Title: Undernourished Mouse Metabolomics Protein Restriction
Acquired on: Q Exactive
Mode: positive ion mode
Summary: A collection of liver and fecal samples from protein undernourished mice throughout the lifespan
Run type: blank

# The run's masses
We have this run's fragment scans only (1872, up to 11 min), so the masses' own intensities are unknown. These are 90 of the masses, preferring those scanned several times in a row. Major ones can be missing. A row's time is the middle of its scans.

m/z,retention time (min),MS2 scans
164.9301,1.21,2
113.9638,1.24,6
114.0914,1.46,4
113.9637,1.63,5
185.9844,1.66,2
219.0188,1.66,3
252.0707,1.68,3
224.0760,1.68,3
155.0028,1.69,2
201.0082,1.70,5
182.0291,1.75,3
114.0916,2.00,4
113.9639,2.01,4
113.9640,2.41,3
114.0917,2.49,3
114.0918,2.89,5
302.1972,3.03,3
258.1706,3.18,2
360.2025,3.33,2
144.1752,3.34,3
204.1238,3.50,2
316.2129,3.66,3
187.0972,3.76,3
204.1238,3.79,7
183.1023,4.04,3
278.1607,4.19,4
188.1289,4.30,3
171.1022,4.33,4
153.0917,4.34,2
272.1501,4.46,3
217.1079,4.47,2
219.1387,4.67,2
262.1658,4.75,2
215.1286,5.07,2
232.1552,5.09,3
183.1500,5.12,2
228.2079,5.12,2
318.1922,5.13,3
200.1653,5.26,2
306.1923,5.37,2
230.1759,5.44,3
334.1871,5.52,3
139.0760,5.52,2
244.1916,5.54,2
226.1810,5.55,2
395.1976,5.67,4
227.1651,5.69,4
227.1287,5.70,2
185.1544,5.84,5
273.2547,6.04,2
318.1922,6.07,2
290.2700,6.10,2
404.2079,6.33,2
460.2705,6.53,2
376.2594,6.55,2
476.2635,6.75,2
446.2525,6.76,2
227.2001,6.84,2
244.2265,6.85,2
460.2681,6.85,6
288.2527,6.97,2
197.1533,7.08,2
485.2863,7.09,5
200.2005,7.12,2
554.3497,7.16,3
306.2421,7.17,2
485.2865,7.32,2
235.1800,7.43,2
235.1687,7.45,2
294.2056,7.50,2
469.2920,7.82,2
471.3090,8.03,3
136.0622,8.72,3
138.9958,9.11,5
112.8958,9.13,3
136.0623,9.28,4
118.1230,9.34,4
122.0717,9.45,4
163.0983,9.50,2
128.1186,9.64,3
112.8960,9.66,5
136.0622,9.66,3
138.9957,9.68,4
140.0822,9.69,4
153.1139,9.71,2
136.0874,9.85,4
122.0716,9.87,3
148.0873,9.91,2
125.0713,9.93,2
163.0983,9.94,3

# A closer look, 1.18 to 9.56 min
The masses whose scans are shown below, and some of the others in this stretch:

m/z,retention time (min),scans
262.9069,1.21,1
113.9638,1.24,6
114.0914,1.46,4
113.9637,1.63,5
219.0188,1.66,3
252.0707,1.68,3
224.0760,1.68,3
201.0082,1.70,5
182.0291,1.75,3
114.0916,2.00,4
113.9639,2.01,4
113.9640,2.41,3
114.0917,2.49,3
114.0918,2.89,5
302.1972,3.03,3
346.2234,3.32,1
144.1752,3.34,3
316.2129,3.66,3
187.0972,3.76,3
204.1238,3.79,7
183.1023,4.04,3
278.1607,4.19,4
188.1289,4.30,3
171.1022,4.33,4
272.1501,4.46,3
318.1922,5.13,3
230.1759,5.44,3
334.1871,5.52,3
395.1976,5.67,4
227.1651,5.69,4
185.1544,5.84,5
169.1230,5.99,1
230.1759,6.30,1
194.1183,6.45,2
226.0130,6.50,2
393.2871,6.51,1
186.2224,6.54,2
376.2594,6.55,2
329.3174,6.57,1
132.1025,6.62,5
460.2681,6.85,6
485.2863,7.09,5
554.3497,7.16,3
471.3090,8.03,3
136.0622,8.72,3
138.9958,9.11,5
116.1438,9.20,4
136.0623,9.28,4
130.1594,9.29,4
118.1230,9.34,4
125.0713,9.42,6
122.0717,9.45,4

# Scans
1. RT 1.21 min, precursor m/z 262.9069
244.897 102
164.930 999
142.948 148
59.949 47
Likely inorganic or metal-containing ion.

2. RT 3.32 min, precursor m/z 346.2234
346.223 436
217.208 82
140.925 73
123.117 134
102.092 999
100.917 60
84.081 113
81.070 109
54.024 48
Likely formula C17H31NO6 ([M+H]+, ion C17H32NO6+). A better scan would help confirm this.
Peak formulas, by exact mass:
m/z 81.070 C6H9+
m/z 84.081 C5H10N+
m/z 102.092 C5H12NO+
m/z 123.117 C9H15+
m/z 346.223 C17H32NO6+ (precursor)
Structure candidates for C17H31NO6 [M+H]+, most likely first:
CC1(C)CC(OC(=O)CCC(=O)OCCO)CC(C)(C)N1CCO (in silico): 0.14
CC1(C)CC(OCCOC(=O)CCC(=O)O)CC(C)(C)N1CCO (in silico): 0.05
not listed: 0.81

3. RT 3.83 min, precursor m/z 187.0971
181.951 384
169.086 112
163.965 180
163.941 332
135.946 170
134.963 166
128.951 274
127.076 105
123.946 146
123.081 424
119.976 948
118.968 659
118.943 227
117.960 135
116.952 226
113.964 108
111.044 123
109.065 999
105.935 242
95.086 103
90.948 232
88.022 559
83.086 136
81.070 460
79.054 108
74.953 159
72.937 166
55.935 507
Likely formula C9H14O4 ([M+H]+, ion C9H15O4+). Some main peaks are unassigned, so the spectrum may be mixed.

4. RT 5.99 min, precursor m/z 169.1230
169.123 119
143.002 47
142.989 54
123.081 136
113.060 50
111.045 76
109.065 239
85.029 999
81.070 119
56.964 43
Tentative composition C10H17O2+.
Peak formulas, by exact mass:
m/z 81.070 C6H9+
m/z 85.029 C4H5O2+
m/z 109.065 C7H9O+
m/z 111.045 C6H7O2+
m/z 113.060 C6H9O2+
m/z 123.081 C8H11O+
m/z 169.123 C10H17O2+ (precursor)

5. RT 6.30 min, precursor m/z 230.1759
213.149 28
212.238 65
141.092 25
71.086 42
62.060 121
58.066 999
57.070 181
The ion is C12H24NO3+. A better scan would help confirm this.
Peak formulas, by exact mass:
m/z 57.070 C4H9+
m/z 58.066 C3H8N+
m/z 62.060 C2H8NO+
m/z 71.086 C5H11+

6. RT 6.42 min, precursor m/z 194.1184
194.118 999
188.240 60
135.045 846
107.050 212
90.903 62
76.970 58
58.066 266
[M]+ of C11H16NO2; a weak lead is (4-carboxyphenyl)methyl-trimethylazanium, C[N+](C)(C)Cc1ccc(C(=O)O)cc1 or something close to it.
Peak formulas, by exact mass:
m/z 58.066 C3H8N+
m/z 107.050 C7H7O+
m/z 135.045 C8H7O2+
m/z 194.118 C11H16NO2+ (precursor)
Structure candidates for C11H16NO2 [M]+, most likely first:
(4-carboxyphenyl)methyl-trimethylazanium, C[N+](C)(C)Cc1ccc(C(=O)O)cc1: 0.34
(3-carboxyphenyl)methyl-trimethylazanium, C[N+](C)(C)Cc1cccc(C(=O)O)c1: 0.06
not listed: 0.60

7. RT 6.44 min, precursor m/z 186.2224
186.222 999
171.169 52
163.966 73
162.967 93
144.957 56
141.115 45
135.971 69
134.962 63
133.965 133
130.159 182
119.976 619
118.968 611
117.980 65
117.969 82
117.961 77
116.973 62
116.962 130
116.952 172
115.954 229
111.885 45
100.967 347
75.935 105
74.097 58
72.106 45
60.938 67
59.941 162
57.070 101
The ion is C12H28N+. A better scan would help confirm this. Some main peaks are unassigned, so the spectrum may be mixed.

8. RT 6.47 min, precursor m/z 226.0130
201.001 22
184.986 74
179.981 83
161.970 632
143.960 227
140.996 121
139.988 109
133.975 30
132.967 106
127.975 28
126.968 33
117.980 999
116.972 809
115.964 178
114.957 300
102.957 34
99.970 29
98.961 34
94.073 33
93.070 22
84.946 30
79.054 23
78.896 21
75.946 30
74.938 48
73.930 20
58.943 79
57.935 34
Likely inorganic or metal-containing ion.

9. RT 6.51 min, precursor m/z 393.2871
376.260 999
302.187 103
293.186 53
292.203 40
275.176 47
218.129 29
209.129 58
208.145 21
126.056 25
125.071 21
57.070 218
Tentatively CC(C)(C)C(=O)Nc1cc(NC(=O)C(C)(C)C)cc(NC(=O)C(C)(C)C)c1 (C21H33N3O3, [M+NH4]+). Likely class: Benzene and substituted derivatives.
Peak formulas, by exact mass:
m/z 57.070 C4H9+
m/z 209.129 C11H17N2O2+
m/z 275.176 C16H23N2O2+
m/z 293.186 C16H25N2O3+
m/z 376.260 C21H34N3O3+
Structure candidates for C21H33N3O3 [M+NH4]+, most likely first:
CC(C)(C)C(=O)Nc1cc(NC(=O)C(C)(C)C)cc(NC(=O)C(C)(C)C)c1: 0.60
not listed: 0.40

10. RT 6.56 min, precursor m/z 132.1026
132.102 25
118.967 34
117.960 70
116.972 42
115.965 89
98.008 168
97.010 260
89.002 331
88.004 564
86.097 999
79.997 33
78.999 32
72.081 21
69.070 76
Likely formula C6H13NO2 ([M+H]+, ion C6H14NO2+). Some main peaks are unassigned, so the spectrum may be mixed.

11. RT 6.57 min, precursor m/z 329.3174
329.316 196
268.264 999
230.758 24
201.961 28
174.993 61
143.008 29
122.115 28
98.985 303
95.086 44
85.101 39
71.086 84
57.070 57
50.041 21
[M+H]+ of C19H40N2O2; a weak lead is N,N-dimethyl-3-(tetradecanoylamino)propan-1-amine oxide, CCCCCCCCCCCCCC(=O)NCCC[N+](C)(C)[O-] or something close to it. A better scan would help confirm this.
Peak formulas, by exact mass:
m/z 57.070 C4H9+
m/z 71.086 C5H11+
m/z 95.086 C7H11+
m/z 268.264 C17H34NO+
m/z 329.316 C19H41N2O2+ (precursor)

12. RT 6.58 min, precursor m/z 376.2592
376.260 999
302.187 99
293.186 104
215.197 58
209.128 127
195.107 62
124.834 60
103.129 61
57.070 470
Elutes with scan 9, and the two masses fit one molecule, C21H33N3O3, as [M+NH4]+ there and [M+H]+ here. Tentatively CC(C)(C)C(=O)Nc1cc(NC(=O)C(C)(C)C)cc(NC(=O)C(C)(C)C)c1 (C21H33N3O3, [M+H]+).
Peak formulas, by exact mass:
m/z 57.070 C4H9+
m/z 209.128 C11H17N2O2+
m/z 293.186 C16H25N2O3+
m/z 302.187 C17H24N3O2+
m/z 376.260 C21H34N3O3+ (precursor)
Structure candidates for C21H33N3O3 [M+H]+, most likely first:
CC(C)(C)C(=O)Nc1cc(NC(=O)C(C)(C)C)cc(NC(=O)C(C)(C)C)c1: 0.60
CC(C)CC(=O)Nc1cc(NC(=O)C(C)(C)C)cc(NC(=O)C(C)(C)C)c1: 0.07
CC(C)(C)C(=O)Nc1cccc(NC(=O)C(C)(C)C)c1NC(=O)C(C)(C)C: 0.03
CC(C)(C)C(=O)Nc1ccc(NC(=O)C(C)(C)C)c(NC(=O)C(C)(C)C)c1: 0.03
not listed: 0.27

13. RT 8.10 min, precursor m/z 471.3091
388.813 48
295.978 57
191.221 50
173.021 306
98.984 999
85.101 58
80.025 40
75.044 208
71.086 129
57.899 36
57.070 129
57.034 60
Tentatively the lipid LPG O-16:0 (C22H47O8P, [M+H]+).
Peak formulas, by exact mass:
m/z 57.034 C3H5O+
m/z 57.070 C4H9+
m/z 71.086 C5H11+
m/z 75.044 C3H7O2+
m/z 85.101 C6H13+
m/z 98.984 H4O4P+
m/z 173.021 C3H10O6P+

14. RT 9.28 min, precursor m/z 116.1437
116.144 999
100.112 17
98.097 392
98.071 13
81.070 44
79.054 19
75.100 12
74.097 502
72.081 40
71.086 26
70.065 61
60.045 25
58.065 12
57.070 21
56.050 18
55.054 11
Likely formula C7H17N ([M+H]+, ion C7H18N+). Likely class: Organonitrogen compounds.
Peak formulas, by exact mass:
m/z 57.070 C4H9+
m/z 71.086 C5H11+
m/z 72.081 C4H10N+
m/z 74.097 C4H12N+
m/z 116.144 C7H18N+ (precursor)
Structure candidates for C7H17N [M+H]+, most likely first:
N,N-diethylpropan-2-amine, CCN(CC)C(C)C: 0.10
CCCN(CC)CC: 0.06
not listed: 0.84

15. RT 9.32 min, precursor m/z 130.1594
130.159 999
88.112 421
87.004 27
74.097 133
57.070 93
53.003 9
The ion is C8H20N+. Likely class: Organonitrogen compounds. May be an in-source fragment.
Peak formulas, by exact mass:
m/z 57.070 C4H9+
m/z 74.097 C4H12N+
m/z 88.112 C5H14N+
m/z 130.159 C8H20N+ (precursor)

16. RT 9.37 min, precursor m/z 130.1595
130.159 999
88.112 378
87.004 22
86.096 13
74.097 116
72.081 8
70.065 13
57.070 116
The ion is C8H20N+. Likely class: Organonitrogen compounds.
Peak formulas, by exact mass:
m/z 57.070 C4H9+
m/z 74.097 C4H12N+
m/z 88.112 C5H14N+
m/z 130.159 C8H20N+ (precursor)

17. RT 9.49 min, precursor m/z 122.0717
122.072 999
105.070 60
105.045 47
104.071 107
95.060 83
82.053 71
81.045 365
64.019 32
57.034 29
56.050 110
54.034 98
Tentative composition C6H8N3+.
Peak formulas, by exact mass:
m/z 54.034 C3H4N+
m/z 56.050 C3H6N+
m/z 64.019 C4H2N+
m/z 81.045 C4H5N2+
m/z 95.060 C5H7N2+
m/z 105.045 C6H5N2+
m/z 122.072 C6H8N3+ (precursor)

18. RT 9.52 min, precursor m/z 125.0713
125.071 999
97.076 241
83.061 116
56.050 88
Likely formula C6H8N2O ([M+H]+, ion C6H9N2O+).
Peak formulas, by exact mass:
m/z 56.050 C3H6N+
m/z 83.061 C4H7N2+
m/z 97.076 C5H9N2+
m/z 125.071 C6H9N2O+ (precursor)

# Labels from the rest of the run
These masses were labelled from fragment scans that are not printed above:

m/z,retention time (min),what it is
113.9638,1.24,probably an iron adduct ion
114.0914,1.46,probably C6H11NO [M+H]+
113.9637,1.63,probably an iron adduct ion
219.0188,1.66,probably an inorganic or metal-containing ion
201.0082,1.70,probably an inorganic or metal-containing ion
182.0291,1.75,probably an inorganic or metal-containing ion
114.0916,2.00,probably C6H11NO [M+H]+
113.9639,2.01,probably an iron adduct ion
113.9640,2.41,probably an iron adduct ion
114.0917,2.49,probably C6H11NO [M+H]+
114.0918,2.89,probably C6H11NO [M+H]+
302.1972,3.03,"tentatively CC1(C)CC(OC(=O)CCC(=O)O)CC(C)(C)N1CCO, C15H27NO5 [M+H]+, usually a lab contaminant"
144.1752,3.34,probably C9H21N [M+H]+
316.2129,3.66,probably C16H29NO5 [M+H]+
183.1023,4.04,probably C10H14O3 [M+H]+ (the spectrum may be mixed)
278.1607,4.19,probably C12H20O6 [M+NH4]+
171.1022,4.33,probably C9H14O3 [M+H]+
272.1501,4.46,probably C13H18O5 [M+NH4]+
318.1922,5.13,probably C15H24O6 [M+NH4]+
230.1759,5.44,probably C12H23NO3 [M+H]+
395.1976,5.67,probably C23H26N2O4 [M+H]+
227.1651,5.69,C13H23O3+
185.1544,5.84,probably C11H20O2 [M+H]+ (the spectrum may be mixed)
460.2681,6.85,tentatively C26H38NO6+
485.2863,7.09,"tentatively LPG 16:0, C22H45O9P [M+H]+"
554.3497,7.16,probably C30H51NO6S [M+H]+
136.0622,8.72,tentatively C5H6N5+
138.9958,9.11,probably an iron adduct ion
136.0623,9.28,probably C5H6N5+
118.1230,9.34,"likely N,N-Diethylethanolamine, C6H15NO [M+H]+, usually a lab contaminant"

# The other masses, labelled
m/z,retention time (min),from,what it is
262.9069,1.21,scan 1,probably an inorganic or metal-containing ion
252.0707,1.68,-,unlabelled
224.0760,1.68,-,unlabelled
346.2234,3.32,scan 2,probably C17H31NO6 [M+H]+
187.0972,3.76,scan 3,probably C9H14O4 [M+H]+ (the spectrum may be mixed)
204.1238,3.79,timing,probably [M+NH4]+ of the molecule that gives 187.0972 (C9H14O4)
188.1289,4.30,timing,probably [M+NH4]+ of the molecule that gives 171.1022 (C9H14O3)
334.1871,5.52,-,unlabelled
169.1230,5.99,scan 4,tentatively C10H17O2+
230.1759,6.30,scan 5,probably C12H24NO3+
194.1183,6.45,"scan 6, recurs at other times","tentatively (4-carboxyphenyl)methyl-trimethylazanium or an isomer, C11H16NO2 [M]+, usually a lab contaminant (perhaps background, or a peak's tail)"
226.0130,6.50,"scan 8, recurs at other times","probably an inorganic or metal-containing ion (perhaps background, or a peak's tail)"
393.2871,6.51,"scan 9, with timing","probably [M+NH4]+ of the molecule that gives 376.2594 (C21H33N3O3), usually a lab contaminant"
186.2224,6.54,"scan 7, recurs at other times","probably C12H28N+ (the spectrum may be mixed) (perhaps background, or a peak's tail)"
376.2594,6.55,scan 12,"tentatively CC(C)(C)C(=O)Nc1cc(NC(=O)C(C)(C)C)cc(NC(=O)C(C)(C)C)c1, C21H33N3O3 [M+H]+, usually a lab contaminant"
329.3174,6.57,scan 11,"tentatively N,N-dimethyl-3-(tetradecanoylamino)propan-1-amine oxide or an isomer, C19H40N2O2 [M+H]+, usually a lab contaminant"
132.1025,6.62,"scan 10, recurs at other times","probably C6H13NO2 [M+H]+ (the spectrum may be mixed) (perhaps background, or a peak's tail)"
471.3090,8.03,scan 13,"tentatively LPG O-16:0, C22H47O8P [M+H]+"
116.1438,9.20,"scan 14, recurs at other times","probably C7H17N [M+H]+ (perhaps background, or a peak's tail)"
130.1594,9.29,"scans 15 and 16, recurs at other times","C8H20N+ (perhaps background, or a peak's tail)"
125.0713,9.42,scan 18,probably C6H8N2O [M+H]+
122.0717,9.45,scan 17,tentatively C6H8N3+

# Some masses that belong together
- At 3.76 min, 2 masses probably come from one molecule, C9H14O4: 187.0972 [M+H]+ and 204.1238 [M+NH4]+.
- At 4.33 min, 2 masses probably come from one molecule, C9H14O3: 171.1022 [M+H]+ and 188.1289 [M+NH4]+.
- At 6.55 min, 2 masses probably come from one molecule, tentatively CC(C)(C)C(=O)Nc1cc(NC(=O)C(C)(C)C)cc(NC(=O)C(C)(C)C)c1 (C21H33N3O3), usually a lab contaminant: 376.2594 [M+H]+ and 393.2871 [M+NH4]+.